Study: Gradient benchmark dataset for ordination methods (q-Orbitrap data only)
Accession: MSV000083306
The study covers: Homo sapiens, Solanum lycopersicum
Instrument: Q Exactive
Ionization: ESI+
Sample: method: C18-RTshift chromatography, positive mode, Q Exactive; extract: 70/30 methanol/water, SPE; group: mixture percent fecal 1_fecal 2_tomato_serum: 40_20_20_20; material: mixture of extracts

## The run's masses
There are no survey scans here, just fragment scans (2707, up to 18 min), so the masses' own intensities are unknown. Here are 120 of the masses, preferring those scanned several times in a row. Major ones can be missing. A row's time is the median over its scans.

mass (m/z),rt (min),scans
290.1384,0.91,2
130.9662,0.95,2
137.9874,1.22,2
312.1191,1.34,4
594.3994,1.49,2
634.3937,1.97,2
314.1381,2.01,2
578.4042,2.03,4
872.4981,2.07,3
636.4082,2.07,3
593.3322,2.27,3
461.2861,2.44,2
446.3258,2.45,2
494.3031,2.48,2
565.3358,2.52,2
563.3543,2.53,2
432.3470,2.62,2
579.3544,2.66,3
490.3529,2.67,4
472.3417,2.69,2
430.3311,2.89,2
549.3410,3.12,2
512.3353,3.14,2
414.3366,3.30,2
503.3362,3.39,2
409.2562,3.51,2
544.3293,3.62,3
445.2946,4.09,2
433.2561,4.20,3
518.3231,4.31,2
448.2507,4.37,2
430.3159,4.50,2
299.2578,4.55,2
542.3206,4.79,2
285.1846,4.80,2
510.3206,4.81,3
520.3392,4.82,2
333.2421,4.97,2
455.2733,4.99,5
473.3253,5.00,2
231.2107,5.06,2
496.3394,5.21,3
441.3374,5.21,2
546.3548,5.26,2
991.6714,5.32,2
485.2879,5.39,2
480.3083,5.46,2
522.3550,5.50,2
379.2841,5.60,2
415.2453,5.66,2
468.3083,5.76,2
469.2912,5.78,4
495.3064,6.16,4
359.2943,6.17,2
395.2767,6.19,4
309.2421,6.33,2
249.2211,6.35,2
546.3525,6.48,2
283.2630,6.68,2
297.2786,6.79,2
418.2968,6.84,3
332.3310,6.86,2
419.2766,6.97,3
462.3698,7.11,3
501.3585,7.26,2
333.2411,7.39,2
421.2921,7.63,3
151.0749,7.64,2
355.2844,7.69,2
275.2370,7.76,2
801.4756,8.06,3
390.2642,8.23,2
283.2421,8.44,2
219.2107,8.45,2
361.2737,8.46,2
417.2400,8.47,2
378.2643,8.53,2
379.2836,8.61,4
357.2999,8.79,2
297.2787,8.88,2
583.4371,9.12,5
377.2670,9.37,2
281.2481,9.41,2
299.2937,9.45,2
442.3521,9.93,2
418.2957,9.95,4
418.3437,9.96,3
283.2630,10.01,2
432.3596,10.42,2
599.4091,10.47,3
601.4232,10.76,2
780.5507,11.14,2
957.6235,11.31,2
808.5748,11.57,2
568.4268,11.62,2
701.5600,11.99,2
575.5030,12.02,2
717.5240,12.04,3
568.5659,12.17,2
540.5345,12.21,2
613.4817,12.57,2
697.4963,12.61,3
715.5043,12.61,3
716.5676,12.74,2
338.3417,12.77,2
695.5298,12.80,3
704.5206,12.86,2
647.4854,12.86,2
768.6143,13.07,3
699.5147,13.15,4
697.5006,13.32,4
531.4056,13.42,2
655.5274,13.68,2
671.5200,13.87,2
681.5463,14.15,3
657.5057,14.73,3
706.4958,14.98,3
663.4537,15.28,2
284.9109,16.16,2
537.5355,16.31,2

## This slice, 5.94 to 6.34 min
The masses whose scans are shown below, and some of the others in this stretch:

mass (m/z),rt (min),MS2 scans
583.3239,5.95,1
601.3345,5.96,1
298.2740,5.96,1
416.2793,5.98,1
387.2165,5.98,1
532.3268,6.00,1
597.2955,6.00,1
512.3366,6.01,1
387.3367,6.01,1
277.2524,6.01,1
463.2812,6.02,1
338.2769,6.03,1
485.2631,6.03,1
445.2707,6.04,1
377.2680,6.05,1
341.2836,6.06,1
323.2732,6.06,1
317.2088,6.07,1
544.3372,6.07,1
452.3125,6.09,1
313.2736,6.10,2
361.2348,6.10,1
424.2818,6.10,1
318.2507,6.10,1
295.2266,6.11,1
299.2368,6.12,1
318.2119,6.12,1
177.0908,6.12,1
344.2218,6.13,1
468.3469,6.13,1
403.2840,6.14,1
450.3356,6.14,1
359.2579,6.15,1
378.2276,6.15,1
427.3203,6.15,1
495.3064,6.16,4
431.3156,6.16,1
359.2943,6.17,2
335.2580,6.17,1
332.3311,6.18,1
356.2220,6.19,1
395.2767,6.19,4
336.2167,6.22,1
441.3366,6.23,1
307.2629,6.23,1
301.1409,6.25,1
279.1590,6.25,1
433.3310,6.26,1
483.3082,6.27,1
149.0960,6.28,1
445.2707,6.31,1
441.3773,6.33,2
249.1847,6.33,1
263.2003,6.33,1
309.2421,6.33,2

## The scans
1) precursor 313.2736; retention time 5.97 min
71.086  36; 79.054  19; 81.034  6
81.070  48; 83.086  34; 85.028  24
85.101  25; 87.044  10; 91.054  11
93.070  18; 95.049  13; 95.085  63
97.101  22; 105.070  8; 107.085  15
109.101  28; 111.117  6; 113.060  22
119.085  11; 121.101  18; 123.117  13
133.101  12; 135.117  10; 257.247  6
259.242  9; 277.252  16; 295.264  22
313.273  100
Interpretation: Level 3: related to FA 18:2;O, with +CH4 (+16.0313 Da). Ion C19H37O3+, neutral C19H36O3. The formula is firmer than the structure.
Peaks:
  m/z 313.273 precursor
  m/z 277.252 C19H33O+ (loss of 2 H2O)
  m/z 259.242 C19H31+ (loss of 3 H2O)
  m/z 119.085 C9H11+
  m/z 111.117 C8H15+
  m/z 109.101 C8H13+
  m/z 107.085 C8H11+
  m/z 105.070 C8H9+
  m/z 97.101 C7H13+
  m/z 95.085 C7H11+
  m/z 93.070 C7H9+
  m/z 91.054 C7H7+
  m/z 85.101 C6H13+
  m/z 83.086 C6H11+
  m/z 81.070 C6H9+
  m/z 79.054 C6H7+
  m/z 71.086 C5H11+

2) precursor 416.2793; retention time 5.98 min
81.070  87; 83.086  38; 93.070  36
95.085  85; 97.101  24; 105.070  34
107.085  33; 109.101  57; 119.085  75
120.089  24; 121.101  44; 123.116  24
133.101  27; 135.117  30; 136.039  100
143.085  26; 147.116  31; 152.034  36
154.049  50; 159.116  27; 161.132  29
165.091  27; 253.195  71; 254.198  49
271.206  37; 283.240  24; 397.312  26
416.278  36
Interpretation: Tentative composition C25H38NO4+. This spectrum alone may not be enough to confirm it. Confidence 0.71.
Ranked candidates for C25H37NO4 [M+H]+:
  CC1CC(C)C2C(C=CC(C3(C)OC3C)C2C(=O)C2=C(O)C(C(C)C)N(C)C2=O)C1 0.14
  none of these 0.86
Peaks:
  m/z 416.278 precursor
  m/z 271.206 C19H27O+
  m/z 253.195 C19H25+
  m/z 165.091 C10H13O2+
  m/z 161.132 C12H17+
  m/z 159.116 C12H15+
  m/z 154.049 C7H8NO3+
  m/z 152.034 C7H6NO3+
  m/z 147.116 C11H15+
  m/z 143.085 C11H11+
  m/z 136.039 C7H6NO2+
  m/z 119.085 C9H11+
  m/z 109.101 C8H13+
  m/z 107.085 C8H11+
  m/z 105.070 C8H9+
  m/z 97.101 C7H13+
  m/z 95.085 C7H11+
  m/z 93.070 C7H9+
  m/z 83.086 C6H11+
  m/z 81.070 C6H9+

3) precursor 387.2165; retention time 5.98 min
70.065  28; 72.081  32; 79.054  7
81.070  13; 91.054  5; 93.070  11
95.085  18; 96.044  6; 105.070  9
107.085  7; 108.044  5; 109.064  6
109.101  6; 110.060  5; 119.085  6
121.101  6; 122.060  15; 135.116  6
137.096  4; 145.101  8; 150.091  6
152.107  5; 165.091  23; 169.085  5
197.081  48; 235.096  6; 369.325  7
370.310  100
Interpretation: Small ions: 152.107 C9H14NO+, 150.091 C9H12NO+, 145.101 C11H13+, 122.060 C7H8NO+, 119.085 C9H11+, 109.101 C8H13+, 109.064 C7H9O+, 108.044 C6H6NO+, 107.085 C8H11+, 105.070 C8H9+, 96.044 C5H6NO+, 95.085 C7H11+, 93.070 C7H9+, 91.054 C7H7+, 81.070 C6H9+, 79.054 C6H7+, 72.081 C4H10N+, 70.065 C4H8N+. Commonly read as 70.065 (proline immonium), though other structures fit.

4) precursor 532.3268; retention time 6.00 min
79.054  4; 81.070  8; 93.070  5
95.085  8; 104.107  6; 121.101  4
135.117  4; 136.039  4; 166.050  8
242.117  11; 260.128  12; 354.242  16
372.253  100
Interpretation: Composition C30H46NO7+; not identified further. Confidence 0.91.
Peaks:
  m/z 372.253 C23H34NO3+
  m/z 354.242 C23H32NO2+
  m/z 260.128 C15H18NO3+
  m/z 242.117 C15H16NO2+
  m/z 166.050 C8H8NO3+
  m/z 136.039 C7H6NO2+
  m/z 104.107 C5H14NO+
  m/z 95.085 C7H11+
  m/z 93.070 C7H9+
  m/z 81.070 C6H9+
  m/z 79.054 C6H7+

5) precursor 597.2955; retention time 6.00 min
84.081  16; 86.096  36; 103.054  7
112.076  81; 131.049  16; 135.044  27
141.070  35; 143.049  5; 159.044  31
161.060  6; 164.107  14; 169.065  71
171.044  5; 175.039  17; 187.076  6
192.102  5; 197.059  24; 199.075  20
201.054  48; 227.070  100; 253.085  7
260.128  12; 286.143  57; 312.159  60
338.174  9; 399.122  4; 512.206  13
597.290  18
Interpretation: C36H41N2O6+; most likely C36H40N2O6 as [M+H]+. No structure assigned. Confidence 0.94. Likely class: Benzodioxoles.
Ranked candidates for C36H40N2O6 [M+H]+:
  O=C(C1C=CC(C=Cc2ccc3c(c2)OCO3)C(C=Cc2ccc3c(c2)OCO3)C1C(=O)N1CCCCC1)N1CCCCC1 0.07
  Pipercyclobutanamide B, O=C(C=CC1C(C=CC=Cc2ccc3c(c2)OCO3)C(C(=O)N2CCCCC2)C1c1ccc2c(c1)OCO2)N1CCCCC1 0.05
  O=C(C=CC1C(C=Cc2ccc3c(c2)OCO3)C(C=Cc2ccc3c(c2)OCO3)C1C(=O)N1CCCCC1)N1CCCCC1 0.04
  O=C(C=CC1C(C=Cc2ccc3c(c2)OCO3)C(C=CC(=O)N2CCCCC2)C1c1ccc2c(c1)OCO2)N1CCCCC1 (in silico) 0.04
  none of these 0.80
Peaks:
  m/z 597.290 precursor
  m/z 512.206 C31H30NO6+ (loss of C5H11N)
  m/z 399.122 C25H19O5+
  m/z 338.174 C21H24NO3+
  m/z 312.159 C19H22NO3+
  m/z 286.143 C17H20NO3+
  m/z 260.128 C15H18NO3+
  m/z 253.085 C16H13O3+
  m/z 227.070 C14H11O3+
  m/z 201.054 C12H9O3+
  m/z 199.075 C13H11O2+
  m/z 197.059 C13H9O2+
  m/z 192.102 C11H14NO2+
  m/z 187.076 C12H11O2+
  m/z 175.039 C10H7O3+
  m/z 171.044 C11H7O2+
  m/z 169.065 C12H9O+
  m/z 164.107 C10H14NO+
  m/z 161.060 C10H9O2+
  m/z 159.044 C10H7O2+
  m/z 143.049 C10H7O+
  m/z 141.070 C11H9+
  m/z 135.044 C8H7O2+
  m/z 131.049 C9H7O+
  m/z 112.076 C6H10NO+
  m/z 103.054 C8H7+
  m/z 86.096 C5H12N+
  m/z 84.081 C5H10N+

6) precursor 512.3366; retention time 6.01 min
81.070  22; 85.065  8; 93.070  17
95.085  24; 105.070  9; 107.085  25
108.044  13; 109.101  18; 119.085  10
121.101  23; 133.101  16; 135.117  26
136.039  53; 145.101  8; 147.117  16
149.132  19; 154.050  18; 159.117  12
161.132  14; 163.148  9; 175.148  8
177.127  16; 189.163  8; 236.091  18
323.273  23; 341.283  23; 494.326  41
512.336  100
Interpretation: Composition C31H46NO5+; not identified further. Confidence 0.98. Likely class: Steroids and steroid derivatives.
Peaks:
  m/z 512.336 precursor
  m/z 494.326 C31H44NO4+ (loss of H2O)
  m/z 341.283 C24H37O+
  m/z 323.273 C24H35+
  m/z 236.091 C12H14NO4+
  m/z 189.163 C14H21+
  m/z 177.127 C12H17O+
  m/z 175.148 C13H19+
  m/z 163.148 C12H19+
  m/z 161.132 C12H17+
  m/z 159.117 C12H15+
  m/z 154.050 C7H8NO3+
  m/z 149.132 C11H17+
  m/z 147.117 C11H15+
  m/z 145.101 C11H13+
  m/z 136.039 C7H6NO2+
  m/z 119.085 C9H11+
  m/z 109.101 C8H13+
  m/z 108.044 C6H6NO+
  m/z 107.085 C8H11+
  m/z 105.070 C8H9+
  m/z 95.085 C7H11+
  m/z 93.070 C7H9+
  m/z 85.065 C5H9O+
  m/z 81.070 C6H9+

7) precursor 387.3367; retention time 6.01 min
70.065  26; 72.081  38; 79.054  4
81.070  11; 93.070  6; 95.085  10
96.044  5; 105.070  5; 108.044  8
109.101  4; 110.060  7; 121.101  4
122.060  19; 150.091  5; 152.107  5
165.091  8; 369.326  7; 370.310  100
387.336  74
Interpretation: Composition C25H43N2O+; not identified further. Confidence 0.98.
Peaks:
  m/z 387.336 precursor
  m/z 370.310 C25H40NO+ (loss of NH3)
  m/z 369.326 C25H41N2+ (loss of H2O)
  m/z 152.107 C9H14NO+
  m/z 150.091 C9H12NO+
  m/z 122.060 C7H8NO+
  m/z 110.060 C6H8NO+
  m/z 109.101 C8H13+
  m/z 108.044 C6H6NO+
  m/z 105.070 C8H9+
  m/z 96.044 C5H6NO+
  m/z 95.085 C7H11+
  m/z 93.070 C7H9+
  m/z 81.070 C6H9+
  m/z 79.054 C6H7+
  m/z 72.081 C4H10N+
  m/z 70.065 C4H8N+

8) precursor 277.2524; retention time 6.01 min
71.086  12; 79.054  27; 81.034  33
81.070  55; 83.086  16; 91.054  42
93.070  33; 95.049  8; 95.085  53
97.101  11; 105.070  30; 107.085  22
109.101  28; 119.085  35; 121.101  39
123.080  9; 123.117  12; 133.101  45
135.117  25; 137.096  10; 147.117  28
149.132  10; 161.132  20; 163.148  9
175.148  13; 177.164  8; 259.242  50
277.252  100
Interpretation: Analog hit: FA 18:1 | [M+H-H2O]+ | delta +12.0000 | +C. Ion formula C19H33O+. The link is tentative.
Peaks:
  m/z 277.252 precursor
  m/z 259.242 C19H31+ (loss of H2O)
  m/z 177.164 C13H21+
  m/z 175.148 C13H19+
  m/z 163.148 C12H19+
  m/z 161.132 C12H17+
  m/z 149.132 C11H17+
  m/z 147.117 C11H15+
  m/z 137.096 C9H13O+
  m/z 123.080 C8H11O+
  m/z 119.085 C9H11+
  m/z 109.101 C8H13+
  m/z 107.085 C8H11+
  m/z 105.070 C8H9+
  m/z 97.101 C7H13+
  m/z 95.085 C7H11+
  m/z 93.070 C7H9+
  m/z 91.054 C7H7+
  m/z 83.086 C6H11+
  m/z 81.070 C6H9+
  m/z 79.054 C6H7+
  m/z 71.086 C5H11+

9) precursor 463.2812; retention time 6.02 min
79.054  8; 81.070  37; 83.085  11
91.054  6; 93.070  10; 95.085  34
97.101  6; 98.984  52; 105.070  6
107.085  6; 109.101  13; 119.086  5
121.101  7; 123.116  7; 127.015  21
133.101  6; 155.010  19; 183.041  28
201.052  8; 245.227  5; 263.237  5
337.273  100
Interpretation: [M+H]+ of C23H43O7P; a weak lead is CCCCCC=CCC=CCCCCCCCC(=O)OCC(O)COP(=O)(O)OCC or something close to it. Confidence 0.52. Likely class: Glycerophospholipids.
Ranked candidates for C23H43O7P [M+H]+:
  CCCCCC=CCC=CCCCCCCCC(=O)OCC(O)COP(=O)(O)OCC 0.35
  CCCCCC=CCC=CCCCCCCCC(=O)OC(CO)COP(=O)(O)OCC (in silico) 0.03
  none of these 0.62
Peaks:
  m/z 337.273 C21H37O3+
  m/z 263.237 C18H31O+
  m/z 245.227 C18H29+
  m/z 201.052 C5H14O6P+
  m/z 183.041 C5H12O5P+
  m/z 155.010 C3H8O5P+
  m/z 127.015 C2H8O4P+
  m/z 119.086 C9H11+
  m/z 109.101 C8H13+
  m/z 107.085 C8H11+
  m/z 105.070 C8H9+
  m/z 98.984 H4O4P+
  m/z 97.101 C7H13+
  m/z 95.085 C7H11+
  m/z 93.070 C7H9+
  m/z 91.054 C7H7+
  m/z 83.085 C6H11+
  m/z 81.070 C6H9+
  m/z 79.054 C6H7+

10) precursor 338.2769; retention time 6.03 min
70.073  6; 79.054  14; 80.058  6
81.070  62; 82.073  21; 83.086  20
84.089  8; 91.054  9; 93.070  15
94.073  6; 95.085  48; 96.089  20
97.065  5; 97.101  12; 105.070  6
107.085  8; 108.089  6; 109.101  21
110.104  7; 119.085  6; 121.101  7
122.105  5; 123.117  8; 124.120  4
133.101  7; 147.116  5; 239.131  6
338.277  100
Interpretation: A weak lead: MG 18:2, C21H38O4, [M+H-H2O]+. What was isolated is the M+1 isotope of that ion. Confidence 0.54.

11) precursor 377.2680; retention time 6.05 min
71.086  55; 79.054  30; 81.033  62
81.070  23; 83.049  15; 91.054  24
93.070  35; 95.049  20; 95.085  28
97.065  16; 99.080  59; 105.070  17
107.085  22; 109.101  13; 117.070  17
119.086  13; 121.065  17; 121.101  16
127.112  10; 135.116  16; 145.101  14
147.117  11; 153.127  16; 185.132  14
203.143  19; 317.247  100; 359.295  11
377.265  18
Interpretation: Composition C23H37O4+; not identified further. Confidence 0.99.
Peaks:
  m/z 377.265 precursor
  m/z 317.247 C21H33O2+ (loss of C2H4O2)
  m/z 203.143 C14H19O+
  m/z 185.132 C14H17+
  m/z 153.127 C10H17O+
  m/z 147.117 C11H15+
  m/z 145.101 C11H13+
  m/z 127.112 C8H15O+
  m/z 121.065 C8H9O+
  m/z 119.086 C9H11+
  m/z 117.070 C9H9+
  m/z 109.101 C8H13+
  m/z 107.085 C8H11+
  m/z 105.070 C8H9+
  m/z 99.080 C6H11O+
  m/z 97.065 C6H9O+
  m/z 95.085 C7H11+
  m/z 95.049 C6H7O+
  m/z 93.070 C7H9+
  m/z 91.054 C7H7+
  m/z 83.049 C5H7O+
  m/z 81.070 C6H9+
  m/z 81.033 C5H5O+
  m/z 79.054 C6H7+
  m/z 71.086 C5H11+

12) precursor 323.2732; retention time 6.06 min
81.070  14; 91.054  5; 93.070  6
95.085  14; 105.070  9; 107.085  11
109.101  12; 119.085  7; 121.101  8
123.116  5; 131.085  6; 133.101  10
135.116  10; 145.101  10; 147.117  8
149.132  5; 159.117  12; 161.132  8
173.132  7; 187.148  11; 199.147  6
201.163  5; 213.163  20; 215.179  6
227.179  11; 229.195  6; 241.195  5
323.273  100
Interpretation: Tentative composition C24H35+. Confidence 0.70.
Peaks:
  m/z 323.273 precursor
  m/z 241.195 C18H25+ (loss of C6H10)
  m/z 229.195 C17H25+ (loss of C7H10)
  m/z 227.179 C17H23+ (loss of C7H12)
  m/z 215.179 C16H23+
  m/z 213.163 C16H21+
  m/z 201.163 C15H21+
  m/z 199.147 C15H19+
  m/z 187.148 C14H19+
  m/z 173.132 C13H17+
  m/z 161.132 C12H17+
  m/z 159.117 C12H15+
  m/z 149.132 C11H17+
  m/z 147.117 C11H15+
  m/z 145.101 C11H13+
  m/z 131.085 C10H11+
  m/z 119.085 C9H11+
  m/z 109.101 C8H13+
  m/z 107.085 C8H11+
  m/z 105.070 C8H9+
  m/z 95.085 C7H11+
  m/z 93.070 C7H9+
  m/z 91.054 C7H7+
  m/z 81.070 C6H9+

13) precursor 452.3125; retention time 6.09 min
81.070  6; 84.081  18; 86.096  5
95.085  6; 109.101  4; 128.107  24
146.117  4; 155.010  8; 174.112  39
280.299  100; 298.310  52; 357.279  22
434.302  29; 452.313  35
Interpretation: A weak lead: LPE O-17:1, C22H46NO6P, [M+H]+. Confidence 0.60.
Peaks:
  m/z 452.313 precursor
  m/z 434.302 C22H45NO5P+ (loss of H2O)
  m/z 298.310 C19H40NO+
  m/z 280.299 C19H38N+
  m/z 174.112 C8H16NO3+
  m/z 155.010 C3H8O5P+
  m/z 146.117 C7H16NO2+
  m/z 128.107 C7H14NO+
  m/z 109.101 C8H13+
  m/z 95.085 C7H11+
  m/z 86.096 C5H12N+
  m/z 84.081 C5H10N+
  m/z 81.070 C6H9+

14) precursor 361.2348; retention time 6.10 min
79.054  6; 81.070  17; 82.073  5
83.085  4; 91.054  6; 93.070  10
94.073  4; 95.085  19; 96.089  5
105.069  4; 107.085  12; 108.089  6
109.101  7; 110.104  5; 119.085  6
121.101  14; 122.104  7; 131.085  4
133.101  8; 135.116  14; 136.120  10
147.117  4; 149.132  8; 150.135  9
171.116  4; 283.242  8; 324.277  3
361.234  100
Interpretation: Tentative composition C20H34NaO4+. Confidence 0.84.
Peaks:
  m/z 361.234 precursor
  m/z 171.116 C13H15+
  m/z 149.132 C11H17+
  m/z 147.117 C11H15+
  m/z 131.085 C10H11+
  m/z 119.085 C9H11+
  m/z 109.101 C8H13+
  m/z 107.085 C8H11+
  m/z 105.069 C8H9+
  m/z 95.085 C7H11+
  m/z 93.070 C7H9+
  m/z 91.054 C7H7+
  m/z 83.085 C6H11+
  m/z 81.070 C6H9+
  m/z 79.054 C6H7+

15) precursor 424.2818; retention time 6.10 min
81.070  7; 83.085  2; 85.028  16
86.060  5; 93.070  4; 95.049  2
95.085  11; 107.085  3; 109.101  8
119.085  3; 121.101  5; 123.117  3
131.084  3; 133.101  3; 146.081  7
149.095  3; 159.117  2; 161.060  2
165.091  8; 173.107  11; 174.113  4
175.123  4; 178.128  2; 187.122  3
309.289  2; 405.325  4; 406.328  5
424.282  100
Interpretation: Composition C25H39NNaO3+; not identified further. Another ion of the same compound would help confirm this. Confidence 0.98.
Peaks:
  m/z 424.282 precursor
  m/z 174.113 C8H16NO3+
  m/z 165.091 C10H13O2+
  m/z 161.060 C10H9O2+
  m/z 159.117 C12H15+
  m/z 149.095 C10H13O+
  m/z 146.081 C6H12NO3+
  m/z 119.085 C9H11+
  m/z 109.101 C8H13+
  m/z 107.085 C8H11+
  m/z 95.085 C7H11+
  m/z 95.049 C6H7O+
  m/z 93.070 C7H9+
  m/z 86.060 C4H8NO+
  m/z 85.028 C4H5O2+
  m/z 83.085 C6H11+
  m/z 81.070 C6H9+

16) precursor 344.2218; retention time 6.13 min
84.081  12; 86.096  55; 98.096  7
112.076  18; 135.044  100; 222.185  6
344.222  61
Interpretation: C21H30NO3+; most likely C21H29NO3 as [M+H]+. No structure assigned. Confidence 0.99. Likely class: Benzodioxoles.
Peaks:
  m/z 344.222 precursor
  m/z 222.185 C14H24NO+
  m/z 135.044 C8H7O2+
  m/z 112.076 C6H10NO+
  m/z 98.096 C6H12N+
  m/z 86.096 C5H12N+
  m/z 84.081 C5H10N+

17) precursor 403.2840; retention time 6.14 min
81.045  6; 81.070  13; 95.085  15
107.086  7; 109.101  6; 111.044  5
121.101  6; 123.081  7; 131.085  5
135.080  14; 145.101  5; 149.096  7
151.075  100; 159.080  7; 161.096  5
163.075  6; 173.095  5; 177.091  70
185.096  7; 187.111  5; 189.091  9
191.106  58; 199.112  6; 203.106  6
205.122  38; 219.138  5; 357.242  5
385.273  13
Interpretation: Composition C25H39O4+; not identified further. Confidence 0.99. Likely class: Prenol lipids.
Peaks:
  m/z 385.273 C25H37O3+ (loss of H2O)
  m/z 357.242 C23H33O3+ (loss of C2H6O)
  m/z 219.138 C14H19O2+
  m/z 205.122 C13H17O2+
  m/z 203.106 C13H15O2+
  m/z 199.112 C14H15O+
  m/z 191.106 C12H15O2+
  m/z 189.091 C12H13O2+
  m/z 187.111 C13H15O+
  m/z 185.096 C13H13O+
  m/z 177.091 C11H13O2+
  m/z 173.095 C12H13O+
  m/z 163.075 C10H11O2+
  m/z 161.096 C11H13O+
  m/z 159.080 C11H11O+
  m/z 151.075 C9H11O2+
  m/z 149.096 C10H13O+
  m/z 145.101 C11H13+
  m/z 135.080 C9H11O+
  m/z 131.085 C10H11+
  m/z 123.081 C8H11O+
  m/z 111.044 C6H7O2+
  m/z 109.101 C8H13+
  m/z 107.086 C8H11+
  m/z 95.085 C7H11+
  m/z 81.070 C6H9+

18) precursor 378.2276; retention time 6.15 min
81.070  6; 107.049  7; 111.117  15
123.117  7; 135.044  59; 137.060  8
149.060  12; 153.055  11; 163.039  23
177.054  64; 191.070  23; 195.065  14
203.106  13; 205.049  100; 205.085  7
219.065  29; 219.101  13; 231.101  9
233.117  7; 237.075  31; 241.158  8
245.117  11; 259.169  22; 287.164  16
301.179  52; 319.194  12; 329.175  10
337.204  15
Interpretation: C21H32NO5+; most likely C21H28O5 as [M+NH4]+. No structure assigned. Confidence 0.98. Likely class: Prenol lipids.
Peaks:
  m/z 329.175 C20H25O4+
  m/z 301.179 C19H25O3+ (loss of C2H7NO2)
  m/z 287.164 C18H23O3+ (loss of C3H9NO2)
  m/z 259.169 C17H23O2+
  m/z 245.117 C15H17O3+
  m/z 241.158 C17H21O+
  m/z 237.075 C12H13O5+
  m/z 233.117 C14H17O3+
  m/z 231.101 C14H15O3+
  m/z 219.101 C13H15O3+
  m/z 219.065 C12H11O4+
  m/z 205.085 C12H13O3+
  m/z 205.049 C11H9O4+
  m/z 203.106 C13H15O2+
  m/z 195.065 C10H11O4+
  m/z 191.070 C11H11O3+
  m/z 177.054 C10H9O3+
  m/z 163.039 C9H7O3+
  m/z 153.055 C8H9O3+
  m/z 149.060 C9H9O2+
  m/z 137.060 C8H9O2+
  m/z 135.044 C8H7O2+
  m/z 111.117 C8H15+
  m/z 107.049 C7H7O+
  m/z 81.070 C6H9+

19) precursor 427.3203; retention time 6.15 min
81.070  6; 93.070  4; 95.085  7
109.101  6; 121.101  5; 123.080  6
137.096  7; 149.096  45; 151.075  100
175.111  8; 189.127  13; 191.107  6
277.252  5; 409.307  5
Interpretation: Composition C28H43O3+; not identified further. Confidence 1.00. Likely class: Prenol lipids.
Peaks:
  m/z 277.252 C19H33O+
  m/z 191.107 C12H15O2+
  m/z 189.127 C13H17O+
  m/z 175.111 C12H15O+
  m/z 151.075 C9H11O2+
  m/z 149.096 C10H13O+
  m/z 137.096 C9H13O+
  m/z 123.080 C8H11O+
  m/z 109.101 C8H13+
  m/z 95.085 C7H11+
  m/z 93.070 C7H9+
  m/z 81.070 C6H9+

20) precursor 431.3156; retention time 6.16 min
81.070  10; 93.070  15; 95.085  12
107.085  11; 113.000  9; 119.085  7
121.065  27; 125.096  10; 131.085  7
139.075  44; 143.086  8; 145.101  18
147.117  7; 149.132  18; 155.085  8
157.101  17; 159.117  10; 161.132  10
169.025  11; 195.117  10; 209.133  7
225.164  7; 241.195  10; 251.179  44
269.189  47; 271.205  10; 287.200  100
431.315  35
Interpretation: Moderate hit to Ruscogenin, CC1CCC2(OC1)OC1CC3C4CC=C5CC(O)CC(O)C5(C)C4CCC3(C)C1C2C; C27H42O4 as [M+H]+. The formula is firmer than the structure. Compound class: Lipids and lipid-like molecules > Prenol lipids.
Peaks:
  m/z 431.315 precursor
  m/z 287.200 C19H27O2+
  m/z 269.189 C19H25O+
  m/z 241.195 C18H25+
  m/z 209.133 C16H17+
  m/z 195.117 C15H15+
  m/z 159.117 C12H15+
  m/z 157.101 C12H13+
  m/z 149.132 C11H17+
  m/z 147.117 C11H15+
  m/z 145.101 C11H13+
  m/z 143.086 C11H11+
  m/z 139.075 C8H11O2+
  m/z 131.085 C10H11+
  m/z 121.065 C8H9O+
  m/z 119.085 C9H11+
  m/z 95.085 C7H11+
  m/z 93.070 C7H9+

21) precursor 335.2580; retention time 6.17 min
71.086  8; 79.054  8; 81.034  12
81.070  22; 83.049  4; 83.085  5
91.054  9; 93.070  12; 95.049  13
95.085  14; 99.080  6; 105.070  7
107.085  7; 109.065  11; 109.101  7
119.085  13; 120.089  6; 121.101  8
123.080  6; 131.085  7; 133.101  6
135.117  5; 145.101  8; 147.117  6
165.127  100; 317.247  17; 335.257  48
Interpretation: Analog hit: FA 18:4 | [M+H]+ | delta +58.0419 | +C3H6O. Formula C21H34O3, [M+H]+. The scaffold is a hypothesis.
Peaks:
  m/z 335.257 precursor
  m/z 317.247 C21H33O2+ (loss of H2O)
  m/z 165.127 C11H17O+
  m/z 147.117 C11H15+
  m/z 145.101 C11H13+
  m/z 131.085 C10H11+
  m/z 123.080 C8H11O+
  m/z 119.085 C9H11+
  m/z 109.101 C8H13+
  m/z 109.065 C7H9O+
  m/z 107.085 C8H11+
  m/z 105.070 C8H9+
  m/z 99.080 C6H11O+
  m/z 95.085 C7H11+
  m/z 95.049 C6H7O+
  m/z 93.070 C7H9+
  m/z 91.054 C7H7+
  m/z 83.085 C6H11+
  m/z 83.049 C5H7O+
  m/z 81.070 C6H9+
  m/z 81.034 C5H5O+
  m/z 79.054 C6H7+
  m/z 71.086 C5H11+

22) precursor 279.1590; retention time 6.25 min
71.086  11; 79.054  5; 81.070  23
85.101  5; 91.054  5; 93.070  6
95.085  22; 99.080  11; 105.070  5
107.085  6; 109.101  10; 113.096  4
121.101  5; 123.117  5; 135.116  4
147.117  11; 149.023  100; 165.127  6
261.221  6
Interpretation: C16H23O4+; most likely C16H22O4 as [M+H]+. No structure assigned. Confidence 0.95. Likely class: Benzene and substituted derivatives.
Peaks:
  m/z 165.127 C11H17O+
  m/z 149.023 C8H5O3+
  m/z 147.117 C11H15+
  m/z 113.096 C7H13O+
  m/z 109.101 C8H13+
  m/z 107.085 C8H11+
  m/z 105.070 C8H9+
  m/z 99.080 C6H11O+
  m/z 95.085 C7H11+
  m/z 93.070 C7H9+
  m/z 91.054 C7H7+
  m/z 85.101 C6H13+
  m/z 81.070 C6H9+
  m/z 79.054 C6H7+
  m/z 71.086 C5H11+

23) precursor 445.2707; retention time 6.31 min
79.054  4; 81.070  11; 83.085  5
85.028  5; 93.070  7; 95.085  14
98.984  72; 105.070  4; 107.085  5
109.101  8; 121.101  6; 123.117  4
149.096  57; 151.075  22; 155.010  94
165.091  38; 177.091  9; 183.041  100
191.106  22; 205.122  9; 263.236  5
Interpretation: Tentative composition C23H42O6P+. Another ion of the same compound would help confirm this. Confidence 0.64.
Peaks:
  m/z 263.236 C18H31O+
  m/z 205.122 C13H17O2+
  m/z 191.106 C12H15O2+
  m/z 183.041 C5H12O5P+
  m/z 177.091 C11H13O2+
  m/z 165.091 C10H13O2+
  m/z 155.010 C3H8O5P+
  m/z 151.075 C9H11O2+
  m/z 149.096 C10H13O+
  m/z 109.101 C8H13+
  m/z 107.085 C8H11+
  m/z 105.070 C8H9+
  m/z 98.984 H4O4P+
  m/z 95.085 C7H11+
  m/z 93.070 C7H9+
  m/z 85.028 C4H5O2+
  m/z 83.085 C6H11+
  m/z 81.070 C6H9+
  m/z 79.054 C6H7+

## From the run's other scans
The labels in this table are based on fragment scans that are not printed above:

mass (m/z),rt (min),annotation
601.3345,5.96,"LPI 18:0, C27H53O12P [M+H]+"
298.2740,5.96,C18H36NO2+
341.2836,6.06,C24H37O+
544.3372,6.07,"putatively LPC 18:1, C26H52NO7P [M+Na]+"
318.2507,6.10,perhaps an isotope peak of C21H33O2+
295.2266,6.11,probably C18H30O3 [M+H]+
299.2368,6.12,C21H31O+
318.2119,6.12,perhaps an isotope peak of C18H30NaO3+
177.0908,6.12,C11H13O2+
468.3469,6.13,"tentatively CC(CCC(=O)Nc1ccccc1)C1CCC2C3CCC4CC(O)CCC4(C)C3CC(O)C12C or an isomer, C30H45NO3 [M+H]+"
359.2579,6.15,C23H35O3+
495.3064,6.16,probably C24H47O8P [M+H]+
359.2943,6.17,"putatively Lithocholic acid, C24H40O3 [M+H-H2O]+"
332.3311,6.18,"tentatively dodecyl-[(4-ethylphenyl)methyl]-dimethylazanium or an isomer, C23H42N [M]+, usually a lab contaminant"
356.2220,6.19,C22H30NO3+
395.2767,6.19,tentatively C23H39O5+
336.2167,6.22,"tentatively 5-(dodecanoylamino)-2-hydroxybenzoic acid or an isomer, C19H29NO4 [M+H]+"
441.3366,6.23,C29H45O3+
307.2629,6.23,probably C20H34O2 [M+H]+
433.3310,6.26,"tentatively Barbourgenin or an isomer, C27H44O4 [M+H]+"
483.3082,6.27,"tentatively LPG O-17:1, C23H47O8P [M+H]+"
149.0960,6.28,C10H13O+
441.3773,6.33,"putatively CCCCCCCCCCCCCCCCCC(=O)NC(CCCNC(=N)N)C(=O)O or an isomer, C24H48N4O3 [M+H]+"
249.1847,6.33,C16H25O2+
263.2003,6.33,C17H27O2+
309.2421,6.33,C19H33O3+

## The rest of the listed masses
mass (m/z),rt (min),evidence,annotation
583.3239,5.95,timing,probably [M+H-H2O]+ of the molecule that gives 601.3345 (LPI 18:0)
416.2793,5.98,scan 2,tentatively C25H38NO4+
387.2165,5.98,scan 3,unknown
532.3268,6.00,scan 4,C30H46NO7+
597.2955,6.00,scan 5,probably C36H40N2O6 [M+H]+
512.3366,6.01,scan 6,C31H46NO5+
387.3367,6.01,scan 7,C25H43N2O+
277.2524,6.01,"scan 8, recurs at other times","C19H33O+ (perhaps background, or a peak's tail)"
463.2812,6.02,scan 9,"tentatively CCCCCC=CCC=CCCCCCCCC(=O)OCC(O)COP(=O)(O)OCC or an isomer, C23H43O7P [M+H]+"
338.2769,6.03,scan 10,perhaps an isotope peak of C21H37O3+
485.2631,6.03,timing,probably [M+Na]+ of the molecule that gives 463.2812 (tentatively CCCCCC=CCC=CCCCCCCCC(=O)OCC(O)COP(=O)(O)OCC or an isomer)
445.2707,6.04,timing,probably [M+H-H2O]+ of the molecule that gives 463.2812 (tentatively CCCCCC=CCC=CCCCCCCCC(=O)OCC(O)COP(=O)(O)OCC or an isomer)
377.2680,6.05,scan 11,C23H37O4+
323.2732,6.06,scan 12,tentatively C24H35+
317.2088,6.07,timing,probably [M+Na]+ of the molecule that gives 295.2266 (C18H30O3)
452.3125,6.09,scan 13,"tentatively LPE O-17:1, C22H46NO6P [M+H]+"
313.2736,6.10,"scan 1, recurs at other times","C19H37O3+ (perhaps background, or a peak's tail)"
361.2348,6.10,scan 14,tentatively C20H34NaO4+
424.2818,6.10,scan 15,probably C25H39NNaO3+
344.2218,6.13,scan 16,probably C21H29NO3 [M+H]+
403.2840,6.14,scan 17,C25H39O4+
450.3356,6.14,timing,probably [M+H-H2O]+ of the molecule that gives 468.3469 (C30H45NO3)
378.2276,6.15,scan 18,probably C21H28O5 [M+NH4]+
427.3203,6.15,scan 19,C28H43O3+
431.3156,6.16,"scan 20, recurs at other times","tentatively Ruscogenin or an isomer, C27H42O4 [M+H]+ (perhaps background, or a peak's tail)"
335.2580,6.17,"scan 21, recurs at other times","probably C21H34O3 [M+H]+ (perhaps background, or a peak's tail)"
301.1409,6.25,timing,probably [M+Na]+ of the molecule that gives 279.1590 (C16H22O4)
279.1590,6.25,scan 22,probably C16H22O4 [M+H]+
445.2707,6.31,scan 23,tentatively C23H42O6P+

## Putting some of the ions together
- At 5.96 min, 2 masses probably come from one molecule, LPI 18:0 (C27H53O12P): 601.3345 [M+H]+ and 583.3239 [M+H-H2O]+.
- At 6.02 min, 3 masses probably come from one molecule, tentatively CCCCCC=CCC=CCCCCCCCC(=O)OCC(O)COP(=O)(O)OCC or an isomer (C23H43O7P): 463.2812 [M+H]+, 485.2631 [M+Na]+ and 445.2707 [M+H-H2O]+.
- At 6.11 min, 2 masses probably come from one molecule, C18H30O3: 295.2266 [M+H]+ and 317.2088 [M+Na]+.
- At 6.13 min, 2 masses probably come from one molecule, tentatively CC(CCC(=O)Nc1ccccc1)C1CCC2C3CCC4CC(O)CCC4(C)C3CC(O)C12C or an isomer (C30H45NO3): 468.3469 [M+H]+ and 450.3356 [M+H-H2O]+.
- At 6.25 min, 2 masses probably come from one molecule, C16H22O4: 279.1590 [M+H]+ and 301.1409 [M+Na]+.